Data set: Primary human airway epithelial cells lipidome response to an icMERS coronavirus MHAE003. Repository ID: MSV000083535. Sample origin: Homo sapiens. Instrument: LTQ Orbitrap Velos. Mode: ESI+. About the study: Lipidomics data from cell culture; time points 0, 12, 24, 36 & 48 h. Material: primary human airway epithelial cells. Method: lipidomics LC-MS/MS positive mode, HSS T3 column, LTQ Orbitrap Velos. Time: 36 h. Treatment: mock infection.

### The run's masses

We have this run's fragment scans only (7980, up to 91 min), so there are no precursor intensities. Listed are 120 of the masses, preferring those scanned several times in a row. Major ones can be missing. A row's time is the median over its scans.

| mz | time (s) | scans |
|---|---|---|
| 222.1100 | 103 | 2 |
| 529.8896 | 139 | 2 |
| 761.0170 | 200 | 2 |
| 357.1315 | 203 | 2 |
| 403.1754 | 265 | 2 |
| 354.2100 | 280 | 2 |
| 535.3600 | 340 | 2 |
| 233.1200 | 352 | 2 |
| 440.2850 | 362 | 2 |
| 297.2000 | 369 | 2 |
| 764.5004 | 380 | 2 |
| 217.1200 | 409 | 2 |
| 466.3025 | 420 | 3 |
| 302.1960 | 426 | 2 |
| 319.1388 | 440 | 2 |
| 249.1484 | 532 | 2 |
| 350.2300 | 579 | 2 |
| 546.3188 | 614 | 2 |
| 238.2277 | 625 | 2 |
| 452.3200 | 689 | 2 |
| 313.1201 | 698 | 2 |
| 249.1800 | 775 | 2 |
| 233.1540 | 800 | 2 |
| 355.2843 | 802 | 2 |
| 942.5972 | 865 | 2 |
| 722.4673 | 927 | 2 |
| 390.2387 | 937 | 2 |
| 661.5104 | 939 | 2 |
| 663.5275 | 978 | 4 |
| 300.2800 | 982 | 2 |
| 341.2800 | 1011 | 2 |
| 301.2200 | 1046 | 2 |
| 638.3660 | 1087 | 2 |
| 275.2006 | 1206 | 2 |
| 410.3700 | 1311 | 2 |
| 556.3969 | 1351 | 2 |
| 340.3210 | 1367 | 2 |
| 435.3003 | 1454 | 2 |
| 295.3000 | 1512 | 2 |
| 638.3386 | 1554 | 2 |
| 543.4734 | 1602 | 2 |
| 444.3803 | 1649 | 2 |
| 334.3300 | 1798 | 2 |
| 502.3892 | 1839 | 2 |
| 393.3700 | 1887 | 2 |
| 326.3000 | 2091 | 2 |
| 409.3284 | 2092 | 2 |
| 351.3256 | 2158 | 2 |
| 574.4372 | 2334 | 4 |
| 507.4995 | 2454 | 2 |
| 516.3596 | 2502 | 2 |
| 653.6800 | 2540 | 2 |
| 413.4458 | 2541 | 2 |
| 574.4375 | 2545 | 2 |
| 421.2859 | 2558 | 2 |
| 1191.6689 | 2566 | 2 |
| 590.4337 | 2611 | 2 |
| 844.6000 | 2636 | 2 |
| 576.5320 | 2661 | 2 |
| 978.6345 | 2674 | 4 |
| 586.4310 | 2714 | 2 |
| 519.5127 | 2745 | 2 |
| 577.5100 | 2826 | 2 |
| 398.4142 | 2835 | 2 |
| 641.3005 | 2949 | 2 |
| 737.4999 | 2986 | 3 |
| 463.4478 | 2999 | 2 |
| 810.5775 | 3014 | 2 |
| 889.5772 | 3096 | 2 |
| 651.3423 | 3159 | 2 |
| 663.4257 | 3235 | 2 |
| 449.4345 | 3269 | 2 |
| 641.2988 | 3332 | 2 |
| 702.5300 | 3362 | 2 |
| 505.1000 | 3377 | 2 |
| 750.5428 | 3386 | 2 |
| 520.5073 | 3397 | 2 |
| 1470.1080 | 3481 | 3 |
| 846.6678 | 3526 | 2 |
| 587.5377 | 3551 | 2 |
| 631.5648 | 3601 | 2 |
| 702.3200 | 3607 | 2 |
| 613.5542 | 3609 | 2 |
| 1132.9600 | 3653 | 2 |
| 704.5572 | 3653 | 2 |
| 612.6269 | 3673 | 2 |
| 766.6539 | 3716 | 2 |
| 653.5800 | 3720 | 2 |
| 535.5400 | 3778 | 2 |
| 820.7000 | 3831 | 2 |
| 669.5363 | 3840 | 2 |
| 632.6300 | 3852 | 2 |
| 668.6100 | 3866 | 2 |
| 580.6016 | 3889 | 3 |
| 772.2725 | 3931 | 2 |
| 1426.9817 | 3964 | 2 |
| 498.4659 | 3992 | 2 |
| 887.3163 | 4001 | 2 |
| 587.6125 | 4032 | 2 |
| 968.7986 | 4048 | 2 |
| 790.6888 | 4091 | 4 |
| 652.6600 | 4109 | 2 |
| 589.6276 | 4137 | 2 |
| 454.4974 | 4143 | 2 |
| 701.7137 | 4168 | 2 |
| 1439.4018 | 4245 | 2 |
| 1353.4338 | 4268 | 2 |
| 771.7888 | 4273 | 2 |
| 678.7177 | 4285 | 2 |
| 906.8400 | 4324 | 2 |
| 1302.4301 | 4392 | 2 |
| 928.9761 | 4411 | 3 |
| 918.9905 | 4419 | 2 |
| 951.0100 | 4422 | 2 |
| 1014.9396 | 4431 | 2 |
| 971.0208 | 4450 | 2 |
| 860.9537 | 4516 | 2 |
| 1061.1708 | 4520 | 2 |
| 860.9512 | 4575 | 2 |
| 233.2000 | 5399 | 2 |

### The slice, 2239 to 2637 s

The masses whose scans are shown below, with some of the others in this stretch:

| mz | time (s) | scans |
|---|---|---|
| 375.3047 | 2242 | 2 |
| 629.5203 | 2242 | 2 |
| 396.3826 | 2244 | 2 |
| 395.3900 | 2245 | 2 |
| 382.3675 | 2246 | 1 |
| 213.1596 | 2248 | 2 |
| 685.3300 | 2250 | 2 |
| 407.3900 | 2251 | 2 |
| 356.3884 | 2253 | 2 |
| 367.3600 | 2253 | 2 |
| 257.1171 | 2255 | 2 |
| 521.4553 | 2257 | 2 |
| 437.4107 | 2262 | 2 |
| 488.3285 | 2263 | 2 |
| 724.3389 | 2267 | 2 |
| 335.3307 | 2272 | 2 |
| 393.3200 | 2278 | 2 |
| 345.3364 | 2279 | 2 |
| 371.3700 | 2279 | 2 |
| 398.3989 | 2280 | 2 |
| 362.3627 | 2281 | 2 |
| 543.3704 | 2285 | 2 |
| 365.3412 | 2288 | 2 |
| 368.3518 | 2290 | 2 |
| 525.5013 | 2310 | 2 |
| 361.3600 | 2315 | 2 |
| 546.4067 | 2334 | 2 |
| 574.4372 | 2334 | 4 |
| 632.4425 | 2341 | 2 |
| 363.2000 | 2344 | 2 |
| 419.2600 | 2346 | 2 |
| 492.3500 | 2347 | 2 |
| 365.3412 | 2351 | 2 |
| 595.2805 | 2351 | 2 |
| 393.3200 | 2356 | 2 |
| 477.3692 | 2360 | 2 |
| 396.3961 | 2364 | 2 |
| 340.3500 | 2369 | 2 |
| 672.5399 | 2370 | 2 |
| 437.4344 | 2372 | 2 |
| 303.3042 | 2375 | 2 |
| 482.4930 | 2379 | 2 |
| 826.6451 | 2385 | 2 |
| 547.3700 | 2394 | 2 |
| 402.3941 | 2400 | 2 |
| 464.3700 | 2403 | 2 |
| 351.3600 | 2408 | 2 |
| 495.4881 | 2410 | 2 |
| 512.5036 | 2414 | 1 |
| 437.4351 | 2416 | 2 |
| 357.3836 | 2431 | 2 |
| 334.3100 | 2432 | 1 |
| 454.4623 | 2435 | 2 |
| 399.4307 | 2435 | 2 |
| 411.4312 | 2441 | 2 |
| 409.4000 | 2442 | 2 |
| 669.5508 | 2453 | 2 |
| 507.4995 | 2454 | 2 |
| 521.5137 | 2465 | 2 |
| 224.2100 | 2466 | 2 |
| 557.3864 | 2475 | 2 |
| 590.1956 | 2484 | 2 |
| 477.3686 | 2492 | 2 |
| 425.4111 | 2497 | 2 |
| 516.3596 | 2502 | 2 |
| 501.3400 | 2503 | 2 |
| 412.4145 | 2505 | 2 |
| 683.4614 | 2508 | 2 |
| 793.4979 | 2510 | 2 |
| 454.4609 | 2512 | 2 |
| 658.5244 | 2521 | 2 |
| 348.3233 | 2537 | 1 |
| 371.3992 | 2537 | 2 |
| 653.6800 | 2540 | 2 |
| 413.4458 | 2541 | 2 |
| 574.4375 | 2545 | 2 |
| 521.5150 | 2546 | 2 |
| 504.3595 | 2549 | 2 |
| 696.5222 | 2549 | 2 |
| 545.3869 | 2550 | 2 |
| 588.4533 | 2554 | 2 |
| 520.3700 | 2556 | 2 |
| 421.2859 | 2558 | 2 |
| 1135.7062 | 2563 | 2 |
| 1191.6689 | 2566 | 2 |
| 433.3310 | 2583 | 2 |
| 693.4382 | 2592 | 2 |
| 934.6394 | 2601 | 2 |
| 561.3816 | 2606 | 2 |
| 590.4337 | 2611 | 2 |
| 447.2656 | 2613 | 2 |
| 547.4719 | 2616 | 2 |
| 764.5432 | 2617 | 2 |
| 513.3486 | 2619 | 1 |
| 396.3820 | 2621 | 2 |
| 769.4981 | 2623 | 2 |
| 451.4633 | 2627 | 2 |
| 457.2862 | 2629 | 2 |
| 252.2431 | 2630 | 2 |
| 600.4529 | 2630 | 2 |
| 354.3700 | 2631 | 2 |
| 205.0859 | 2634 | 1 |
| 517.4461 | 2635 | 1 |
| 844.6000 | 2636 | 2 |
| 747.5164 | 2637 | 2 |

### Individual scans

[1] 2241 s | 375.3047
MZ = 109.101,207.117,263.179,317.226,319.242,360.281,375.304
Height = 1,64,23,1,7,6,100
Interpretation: Tentative composition C28H39+.
Peak formulas, by exact mass:
m/z 375.304 C28H39+ (precursor)
m/z 319.242 C24H31+ loss of C4H8
m/z 263.179 C20H23+ loss of C8H16
m/z 207.117 C16H15+ loss of C12H24

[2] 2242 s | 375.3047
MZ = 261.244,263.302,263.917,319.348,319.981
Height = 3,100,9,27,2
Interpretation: Tentative composition C28H39+. A better scan would help confirm this. Some main peaks are unassigned, so the spectrum may be mixed.

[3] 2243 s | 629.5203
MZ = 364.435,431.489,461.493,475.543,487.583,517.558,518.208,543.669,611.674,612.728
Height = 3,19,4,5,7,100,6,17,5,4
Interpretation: Likely inorganic or metal-containing ion. A better scan would help confirm this.

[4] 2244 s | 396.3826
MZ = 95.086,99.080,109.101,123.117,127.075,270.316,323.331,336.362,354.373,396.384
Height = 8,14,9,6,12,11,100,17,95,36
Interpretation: Likely formula C25H49NO2 ([M+H]+, ion C25H50NO2+).
Peak formulas, by exact mass:
m/z 396.384 C25H50NO2+ (precursor)
m/z 354.373 C23H48NO+ loss of C2H2O
m/z 336.362 C23H46N+ loss of C2H4O2
m/z 323.331 C22H43O+ loss of C3H7NO
m/z 270.316 C18H40N+ loss of C7H10O2
m/z 127.075 C7H11O2+
m/z 123.117 C9H15+
m/z 109.101 C8H13+
m/z 99.080 C6H11O+
m/z 95.086 C7H11+

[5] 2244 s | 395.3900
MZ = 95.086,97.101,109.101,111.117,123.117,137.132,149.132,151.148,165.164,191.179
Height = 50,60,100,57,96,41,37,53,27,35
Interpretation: Likely formula C26H50O2 ([M+H]+, ion C26H51O2+).
Peak formulas, by exact mass:
m/z 191.179 C14H23+
m/z 165.164 C12H21+
m/z 151.148 C11H19+
m/z 149.132 C11H17+
m/z 137.132 C10H17+
m/z 123.117 C9H15+
m/z 111.117 C8H15+
m/z 109.101 C8H13+
m/z 97.101 C7H13+
m/z 95.086 C7H11+

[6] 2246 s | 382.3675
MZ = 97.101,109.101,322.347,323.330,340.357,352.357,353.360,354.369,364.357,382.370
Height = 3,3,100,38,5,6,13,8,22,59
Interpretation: Likely formula C24H47NO2 ([M+H]+, ion C24H48NO2+).
Peak formulas, by exact mass:
m/z 382.370 C24H48NO2+ (precursor)
m/z 364.357 C24H46NO+ loss of H2O
m/z 352.357 C23H46NO+ loss of CH2O
m/z 340.357 C22H46NO+ loss of C2H2O
m/z 323.330 C22H43O+ loss of C2H5NO
m/z 322.347 C22H44N+ loss of C2H4O2

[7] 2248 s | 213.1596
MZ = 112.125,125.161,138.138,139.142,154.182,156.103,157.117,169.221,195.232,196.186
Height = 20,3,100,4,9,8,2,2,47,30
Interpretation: Ion formula C11H21N2O2+; adduct and structure open. A better scan would help confirm this. Some main peaks are unassigned, so the spectrum may be mixed.

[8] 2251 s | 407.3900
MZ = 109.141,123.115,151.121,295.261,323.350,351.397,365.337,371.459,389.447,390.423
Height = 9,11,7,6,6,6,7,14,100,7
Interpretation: Ion formula C27H51O2+; adduct and structure open. A better scan would help confirm this. Some main peaks are unassigned, so the spectrum may be mixed.

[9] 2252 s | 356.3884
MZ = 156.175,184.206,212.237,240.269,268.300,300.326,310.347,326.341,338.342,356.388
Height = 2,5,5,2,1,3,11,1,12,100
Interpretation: Tentative composition C23H50NO+.
Peak formulas, by exact mass:
m/z 356.388 C23H50NO+ (precursor)
m/z 326.341 C21H44NO+ loss of C2H6
m/z 310.347 C21H44N+ loss of C2H6O
m/z 300.326 C19H42NO+ loss of C4H8
m/z 268.300 C18H38N+ loss of C5H12O
m/z 240.269 C16H34N+ loss of C7H16O
m/z 212.237 C14H30N+ loss of C9H20O
m/z 184.206 C12H26N+ loss of C11H24O
m/z 156.175 C10H22N+

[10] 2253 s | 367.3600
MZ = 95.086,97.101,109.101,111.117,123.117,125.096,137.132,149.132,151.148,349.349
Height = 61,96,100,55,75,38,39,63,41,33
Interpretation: Precursor loses H2O to 349.349. Small ions: 151.148 C11H19+, 149.132 C11H17+, 137.132 C10H17+, 123.117 C9H15+, 111.117 C8H15+, 109.101 C8H13+, 97.101 C7H13+, 95.086 C7H11+.

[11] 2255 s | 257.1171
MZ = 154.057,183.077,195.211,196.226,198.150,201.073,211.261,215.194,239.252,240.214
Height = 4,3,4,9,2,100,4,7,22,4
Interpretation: Tentative composition C16H17O3+. A better scan would help confirm this. Some main peaks are unassigned, so the spectrum may be mixed.

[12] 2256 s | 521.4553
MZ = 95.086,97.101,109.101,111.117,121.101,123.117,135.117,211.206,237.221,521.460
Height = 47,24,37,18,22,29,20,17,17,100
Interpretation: Small ions: 135.117 C10H15+, 123.117 C9H15+, 121.101 C9H13+, 111.117 C8H15+, 109.101 C8H13+, 97.101 C7H13+, 95.086 C7H11+.

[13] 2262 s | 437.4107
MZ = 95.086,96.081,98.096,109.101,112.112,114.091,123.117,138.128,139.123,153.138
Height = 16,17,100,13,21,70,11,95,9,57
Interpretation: Tentative composition C27H53N2O2+.
Peak formulas, by exact mass:
m/z 153.138 C9H17N2+
m/z 139.123 C8H15N2+
m/z 138.128 C9H16N+
m/z 123.117 C9H15+
m/z 114.091 C6H12NO+
m/z 112.112 C7H14N+
m/z 109.101 C8H13+
m/z 98.096 C6H12N+
m/z 96.081 C6H10N+
m/z 95.086 C7H11+

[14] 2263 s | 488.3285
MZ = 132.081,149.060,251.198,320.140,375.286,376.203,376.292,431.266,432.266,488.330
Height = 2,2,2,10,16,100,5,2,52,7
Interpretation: Likely formula C29H46NO3P ([M+H]+, ion C29H47NO3P+). Class: Benzene and substituted derivatives.
Peak formulas, by exact mass:
m/z 488.330 C29H47NO3P+ (precursor)
m/z 432.266 C25H39NO3P+ loss of C4H8
m/z 376.203 C21H31NO3P+ loss of C8H16
m/z 320.140 C17H23NO3P+ loss of C12H24
Chance of each structure for C29H46NO3P [M+H]+:
CC(C)(C)c1cc(Nc2cc(C(C)(C)C)cc(C(C)(C)C)c2OP(C)(=O)O)cc(C(C)(C)C)c1, p=0.10
other, p=0.90

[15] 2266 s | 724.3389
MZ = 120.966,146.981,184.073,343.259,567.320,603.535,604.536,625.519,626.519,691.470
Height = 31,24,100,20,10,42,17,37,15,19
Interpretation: Unknown.

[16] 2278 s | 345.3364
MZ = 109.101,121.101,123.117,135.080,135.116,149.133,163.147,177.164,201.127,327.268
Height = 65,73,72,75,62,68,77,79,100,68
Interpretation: Tentative composition C21H45O3+. A better scan would help confirm this.
Peak formulas, by exact mass:
m/z 177.164 C13H21+
m/z 163.147 C12H19+
m/z 149.133 C11H17+
m/z 135.116 C10H15+
m/z 123.117 C9H15+
m/z 121.101 C9H13+
m/z 109.101 C8H13+

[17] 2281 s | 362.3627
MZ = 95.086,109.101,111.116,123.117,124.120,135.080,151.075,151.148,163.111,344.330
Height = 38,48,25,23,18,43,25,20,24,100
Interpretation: Small ions: 151.148 C11H19+, 123.117 C9H15+, 111.116 C8H15+, 109.101 C8H13+, 95.086 C7H11+.

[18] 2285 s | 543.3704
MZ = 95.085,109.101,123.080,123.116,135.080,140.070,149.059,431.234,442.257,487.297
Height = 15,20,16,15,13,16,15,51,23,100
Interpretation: Small ions: 123.116 C9H15+, 109.101 C8H13+, 95.085 C7H11+.

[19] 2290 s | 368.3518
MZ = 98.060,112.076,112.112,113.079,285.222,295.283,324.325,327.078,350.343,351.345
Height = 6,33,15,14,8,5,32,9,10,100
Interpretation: Likely formula C23H45NO2 ([M+H]+, ion C23H46NO2+).

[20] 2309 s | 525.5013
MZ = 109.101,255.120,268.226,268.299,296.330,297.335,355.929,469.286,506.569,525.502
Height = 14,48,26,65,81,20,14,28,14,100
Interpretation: Small ions: 109.101 C8H13+.

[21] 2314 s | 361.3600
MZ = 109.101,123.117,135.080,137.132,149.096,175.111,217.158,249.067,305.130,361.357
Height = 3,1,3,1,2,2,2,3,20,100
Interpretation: Small ions: 137.132 C10H17+, 123.117 C9H15+, 109.101 C8H13+.

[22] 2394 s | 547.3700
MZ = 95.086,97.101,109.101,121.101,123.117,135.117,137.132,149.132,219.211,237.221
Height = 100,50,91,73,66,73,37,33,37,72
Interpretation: Small ions: 149.132 C11H17+, 137.132 C10H17+, 135.117 C10H15+, 123.117 C9H15+, 121.101 C9H13+, 109.101 C8H13+, 97.101 C7H13+, 95.086 C7H11+.

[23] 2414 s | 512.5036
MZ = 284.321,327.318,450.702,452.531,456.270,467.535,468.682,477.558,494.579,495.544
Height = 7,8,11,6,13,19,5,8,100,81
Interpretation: Likely inorganic or metal-containing ion.

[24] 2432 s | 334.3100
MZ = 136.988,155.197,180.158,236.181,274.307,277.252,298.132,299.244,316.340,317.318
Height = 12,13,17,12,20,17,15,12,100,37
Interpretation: Tentative composition C22H40NO+.

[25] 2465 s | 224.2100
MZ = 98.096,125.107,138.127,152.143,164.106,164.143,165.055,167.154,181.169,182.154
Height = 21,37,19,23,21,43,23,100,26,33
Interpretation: Small ions: 167.154 C10H19N2+, 164.143 C11H18N+, 152.143 C10H18N+, 138.127 C9H16N+, 125.107 C7H13N2+, 98.096 C6H12N+.

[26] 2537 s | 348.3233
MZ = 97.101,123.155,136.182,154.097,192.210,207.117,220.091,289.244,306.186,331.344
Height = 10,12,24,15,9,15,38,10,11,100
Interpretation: Small ions: 97.101 C7H13+.

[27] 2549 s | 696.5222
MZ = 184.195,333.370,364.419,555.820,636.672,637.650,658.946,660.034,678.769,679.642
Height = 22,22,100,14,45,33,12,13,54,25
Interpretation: Likely inorganic or metal-containing ion.

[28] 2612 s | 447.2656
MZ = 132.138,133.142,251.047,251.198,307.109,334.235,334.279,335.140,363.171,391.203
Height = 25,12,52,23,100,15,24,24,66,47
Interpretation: Likely formula C26H39O4P ([M+H]+, ion C26H40O4P+).
Peak formulas, by exact mass:
m/z 391.203 C22H32O4P+ loss of C4H8
m/z 363.171 C20H28O4P+ loss of C6H12
m/z 335.140 C18H24O4P+ loss of C8H16
m/z 307.109 C16H20O4P+ loss of C10H20
m/z 251.047 C12H12O4P+ loss of C14H28

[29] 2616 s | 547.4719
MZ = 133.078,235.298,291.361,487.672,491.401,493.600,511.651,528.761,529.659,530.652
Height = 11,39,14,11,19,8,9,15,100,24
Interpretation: Ion formula C35H63O4+; adduct and structure open. A better scan would help confirm this. Some main peaks are unassigned, so the spectrum may be mixed.

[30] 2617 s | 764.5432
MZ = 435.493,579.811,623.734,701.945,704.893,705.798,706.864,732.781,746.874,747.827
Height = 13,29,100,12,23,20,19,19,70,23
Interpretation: Tentative composition C40H79NO10P+. Some main peaks are unassigned, so the spectrum may be mixed.

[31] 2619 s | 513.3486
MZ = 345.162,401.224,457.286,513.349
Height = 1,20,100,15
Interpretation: Tentative composition C32H50O3P+.
Peak formulas, by exact mass:
m/z 513.349 C32H50O3P+ (precursor)
m/z 457.286 C28H42O3P+ loss of C4H8
m/z 401.224 C24H34O3P+ loss of C8H16
Chance of each structure for C32H49O3P [M+H]+:
CC(C)COp1oc2c(C(C)(C)C)cc(C(C)(C)C)cc2c2cc(C(C)(C)C)cc(C(C)(C)C)c2o1, p=0.12
CCCCOp1oc2c(C(C)(C)C)cc(C(C)(C)C)cc2c2cc(C(C)(C)C)cc(C(C)(C)C)c2o1 (in silico), p=0.08
CC(C)COp1oc2c(CC(C)C)cc(CC(C)C)cc2c2cc(CC(C)C)cc(CC(C)C)c2o1, p=0.04
other, p=0.76

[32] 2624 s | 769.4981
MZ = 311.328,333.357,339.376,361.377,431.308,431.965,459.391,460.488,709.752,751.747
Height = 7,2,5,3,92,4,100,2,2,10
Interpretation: Tentative composition C40H75NaO10P+. This ion alone may not settle the call.

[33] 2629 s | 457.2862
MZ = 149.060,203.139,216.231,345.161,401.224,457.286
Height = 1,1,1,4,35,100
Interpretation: Tentative composition C28H42O3P+. A better scan would help confirm this.
Peak formulas, by exact mass:
m/z 457.286 C28H42O3P+ (precursor)
m/z 401.224 C24H34O3P+ loss of C4H8
m/z 345.161 C20H26O3P+ loss of C8H16

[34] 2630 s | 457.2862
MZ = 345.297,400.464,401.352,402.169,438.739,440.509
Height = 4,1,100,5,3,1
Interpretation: Tentative composition C28H42O3P+. A better scan would help confirm this. Some main peaks are unassigned, so the spectrum may be mixed.

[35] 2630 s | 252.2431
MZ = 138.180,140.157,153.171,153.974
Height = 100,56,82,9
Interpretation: Ion formula C15H30N3+; adduct and structure open. A better scan would help confirm this. Some main peaks are unassigned, so the spectrum may be mixed.

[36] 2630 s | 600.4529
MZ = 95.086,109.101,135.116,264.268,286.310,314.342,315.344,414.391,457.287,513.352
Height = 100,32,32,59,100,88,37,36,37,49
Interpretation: Small ions: 135.116 C10H15+, 109.101 C8H13+, 95.086 C7H11+.

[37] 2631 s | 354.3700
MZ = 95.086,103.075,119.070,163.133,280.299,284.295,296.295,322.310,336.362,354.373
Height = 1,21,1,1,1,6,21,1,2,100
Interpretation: Tentative composition C23H48NO+.
Peak formulas, by exact mass:
m/z 354.373 C23H48NO+ (precursor)
m/z 336.362 C23H46N+ loss of H2O
m/z 296.295 C19H38NO+ loss of C4H10
m/z 284.295 C18H38NO+ loss of C5H10
m/z 280.299 C19H38N+ loss of C4H10O
m/z 95.086 C7H11+

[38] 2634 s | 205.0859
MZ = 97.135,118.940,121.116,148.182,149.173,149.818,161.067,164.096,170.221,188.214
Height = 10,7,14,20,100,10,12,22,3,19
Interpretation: Tentative composition C12H13O3+. A better scan would help confirm this. Some main peaks are unassigned, so the spectrum may be mixed.

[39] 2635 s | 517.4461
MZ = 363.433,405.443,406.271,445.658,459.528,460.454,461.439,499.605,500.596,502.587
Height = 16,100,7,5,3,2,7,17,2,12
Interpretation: Formula candidates: C30H61O6+, score 0.11.

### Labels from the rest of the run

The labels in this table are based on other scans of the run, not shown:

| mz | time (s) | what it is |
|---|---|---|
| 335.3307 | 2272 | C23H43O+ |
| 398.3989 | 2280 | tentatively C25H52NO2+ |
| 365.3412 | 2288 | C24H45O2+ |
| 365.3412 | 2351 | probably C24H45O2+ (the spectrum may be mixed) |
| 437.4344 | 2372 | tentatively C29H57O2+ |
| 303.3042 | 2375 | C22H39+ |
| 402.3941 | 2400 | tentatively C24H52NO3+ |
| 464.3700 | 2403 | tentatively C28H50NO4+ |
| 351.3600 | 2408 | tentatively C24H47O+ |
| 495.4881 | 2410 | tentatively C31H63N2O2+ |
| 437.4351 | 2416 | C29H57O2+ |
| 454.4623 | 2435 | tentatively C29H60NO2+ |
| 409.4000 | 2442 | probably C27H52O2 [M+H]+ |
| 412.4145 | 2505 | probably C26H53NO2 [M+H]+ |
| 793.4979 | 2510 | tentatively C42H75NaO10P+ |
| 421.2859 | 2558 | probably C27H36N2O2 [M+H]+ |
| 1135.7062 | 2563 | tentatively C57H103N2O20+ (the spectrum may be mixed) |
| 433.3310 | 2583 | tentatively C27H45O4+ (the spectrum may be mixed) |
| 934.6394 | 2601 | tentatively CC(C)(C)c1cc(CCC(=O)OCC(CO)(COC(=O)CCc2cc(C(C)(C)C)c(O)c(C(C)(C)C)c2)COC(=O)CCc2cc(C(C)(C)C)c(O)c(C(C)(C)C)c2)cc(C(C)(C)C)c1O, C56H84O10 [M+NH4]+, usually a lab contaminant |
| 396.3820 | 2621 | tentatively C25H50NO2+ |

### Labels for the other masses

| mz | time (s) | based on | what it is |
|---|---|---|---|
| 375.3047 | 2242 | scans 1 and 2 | tentatively C28H39+ |
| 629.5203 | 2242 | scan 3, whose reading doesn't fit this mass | no label |
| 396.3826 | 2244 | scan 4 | probably C25H49NO2 [M+H]+ |
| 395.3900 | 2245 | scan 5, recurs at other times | probably C26H50O2 [M+H]+ (perhaps background, or a peak's tail) |
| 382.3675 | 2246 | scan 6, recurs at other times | probably C24H47NO2 [M+H]+ (perhaps background, or a peak's tail) |
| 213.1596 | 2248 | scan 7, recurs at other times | probably C11H21N2O2+ (the spectrum may be mixed) (perhaps background, or a peak's tail) |
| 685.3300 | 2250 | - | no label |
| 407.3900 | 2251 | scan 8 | probably C27H51O2+ (the spectrum may be mixed) |
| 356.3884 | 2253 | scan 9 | tentatively C23H50NO+ |
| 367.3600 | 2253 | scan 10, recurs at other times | no label (perhaps background, or a peak's tail) |
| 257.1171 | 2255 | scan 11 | tentatively C16H17O3+ (the spectrum may be mixed) |
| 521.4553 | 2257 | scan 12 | no label |
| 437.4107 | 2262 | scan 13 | tentatively C27H53N2O2+ |
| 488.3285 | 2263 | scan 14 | probably C29H46NO3P [M+H]+ |
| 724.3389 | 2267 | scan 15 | no label |
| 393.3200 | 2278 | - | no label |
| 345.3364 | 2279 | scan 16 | tentatively C21H45O3+ |
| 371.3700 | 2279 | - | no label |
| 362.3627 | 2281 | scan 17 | no label |
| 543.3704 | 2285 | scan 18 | no label |
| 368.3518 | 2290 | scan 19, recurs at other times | probably C23H45NO2 [M+H]+ (perhaps background, or a peak's tail) |
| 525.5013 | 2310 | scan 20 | no label |
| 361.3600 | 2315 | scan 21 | no label |
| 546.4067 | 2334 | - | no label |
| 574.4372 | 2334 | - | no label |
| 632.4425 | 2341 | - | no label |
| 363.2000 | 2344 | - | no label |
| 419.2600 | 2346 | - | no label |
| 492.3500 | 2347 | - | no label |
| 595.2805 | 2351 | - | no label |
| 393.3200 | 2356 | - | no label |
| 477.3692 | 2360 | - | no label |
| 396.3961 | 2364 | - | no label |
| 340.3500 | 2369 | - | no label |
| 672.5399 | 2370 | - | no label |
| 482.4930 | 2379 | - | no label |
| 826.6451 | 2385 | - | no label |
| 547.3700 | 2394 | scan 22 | no label |
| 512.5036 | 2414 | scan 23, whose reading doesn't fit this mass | no label |
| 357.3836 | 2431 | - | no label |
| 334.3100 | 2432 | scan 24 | tentatively C22H40NO+ |
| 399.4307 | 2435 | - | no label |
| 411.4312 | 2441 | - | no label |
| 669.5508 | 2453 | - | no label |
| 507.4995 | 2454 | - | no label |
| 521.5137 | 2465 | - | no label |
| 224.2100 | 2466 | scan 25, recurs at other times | no label (perhaps background, or a peak's tail) |
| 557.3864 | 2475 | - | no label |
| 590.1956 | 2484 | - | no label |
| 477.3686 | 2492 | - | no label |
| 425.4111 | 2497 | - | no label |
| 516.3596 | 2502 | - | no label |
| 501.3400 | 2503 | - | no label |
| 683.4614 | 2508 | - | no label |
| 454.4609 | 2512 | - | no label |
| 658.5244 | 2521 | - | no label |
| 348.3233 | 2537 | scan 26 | no label |
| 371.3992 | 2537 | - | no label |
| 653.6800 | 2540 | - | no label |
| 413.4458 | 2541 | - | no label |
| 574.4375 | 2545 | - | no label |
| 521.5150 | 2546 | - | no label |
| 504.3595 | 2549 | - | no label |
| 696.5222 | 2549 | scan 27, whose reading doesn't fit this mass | no label |
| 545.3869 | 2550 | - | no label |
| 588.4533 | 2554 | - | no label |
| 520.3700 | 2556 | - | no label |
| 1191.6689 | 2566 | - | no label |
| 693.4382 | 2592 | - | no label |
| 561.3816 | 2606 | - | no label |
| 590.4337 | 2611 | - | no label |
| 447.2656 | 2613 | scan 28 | probably C26H39O4P [M+H]+ |
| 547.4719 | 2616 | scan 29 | probably C35H63O4+ (the spectrum may be mixed) |
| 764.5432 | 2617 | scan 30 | tentatively C40H79NO10P+ (the spectrum may be mixed) |
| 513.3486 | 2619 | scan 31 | tentatively C32H50O3P+ |
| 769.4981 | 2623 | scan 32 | tentatively C40H75NaO10P+ |
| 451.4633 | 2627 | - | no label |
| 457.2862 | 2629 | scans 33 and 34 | tentatively C28H42O3P+ |
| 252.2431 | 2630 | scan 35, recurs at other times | probably C15H30N3+ (the spectrum may be mixed) (perhaps background, or a peak's tail) |
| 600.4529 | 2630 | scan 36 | no label |
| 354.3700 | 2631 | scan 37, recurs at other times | tentatively C23H48NO+ (perhaps background, or a peak's tail) |
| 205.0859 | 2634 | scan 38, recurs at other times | tentatively C12H13O3+ (the spectrum may be mixed) (perhaps background, or a peak's tail) |
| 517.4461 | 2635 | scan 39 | no label |
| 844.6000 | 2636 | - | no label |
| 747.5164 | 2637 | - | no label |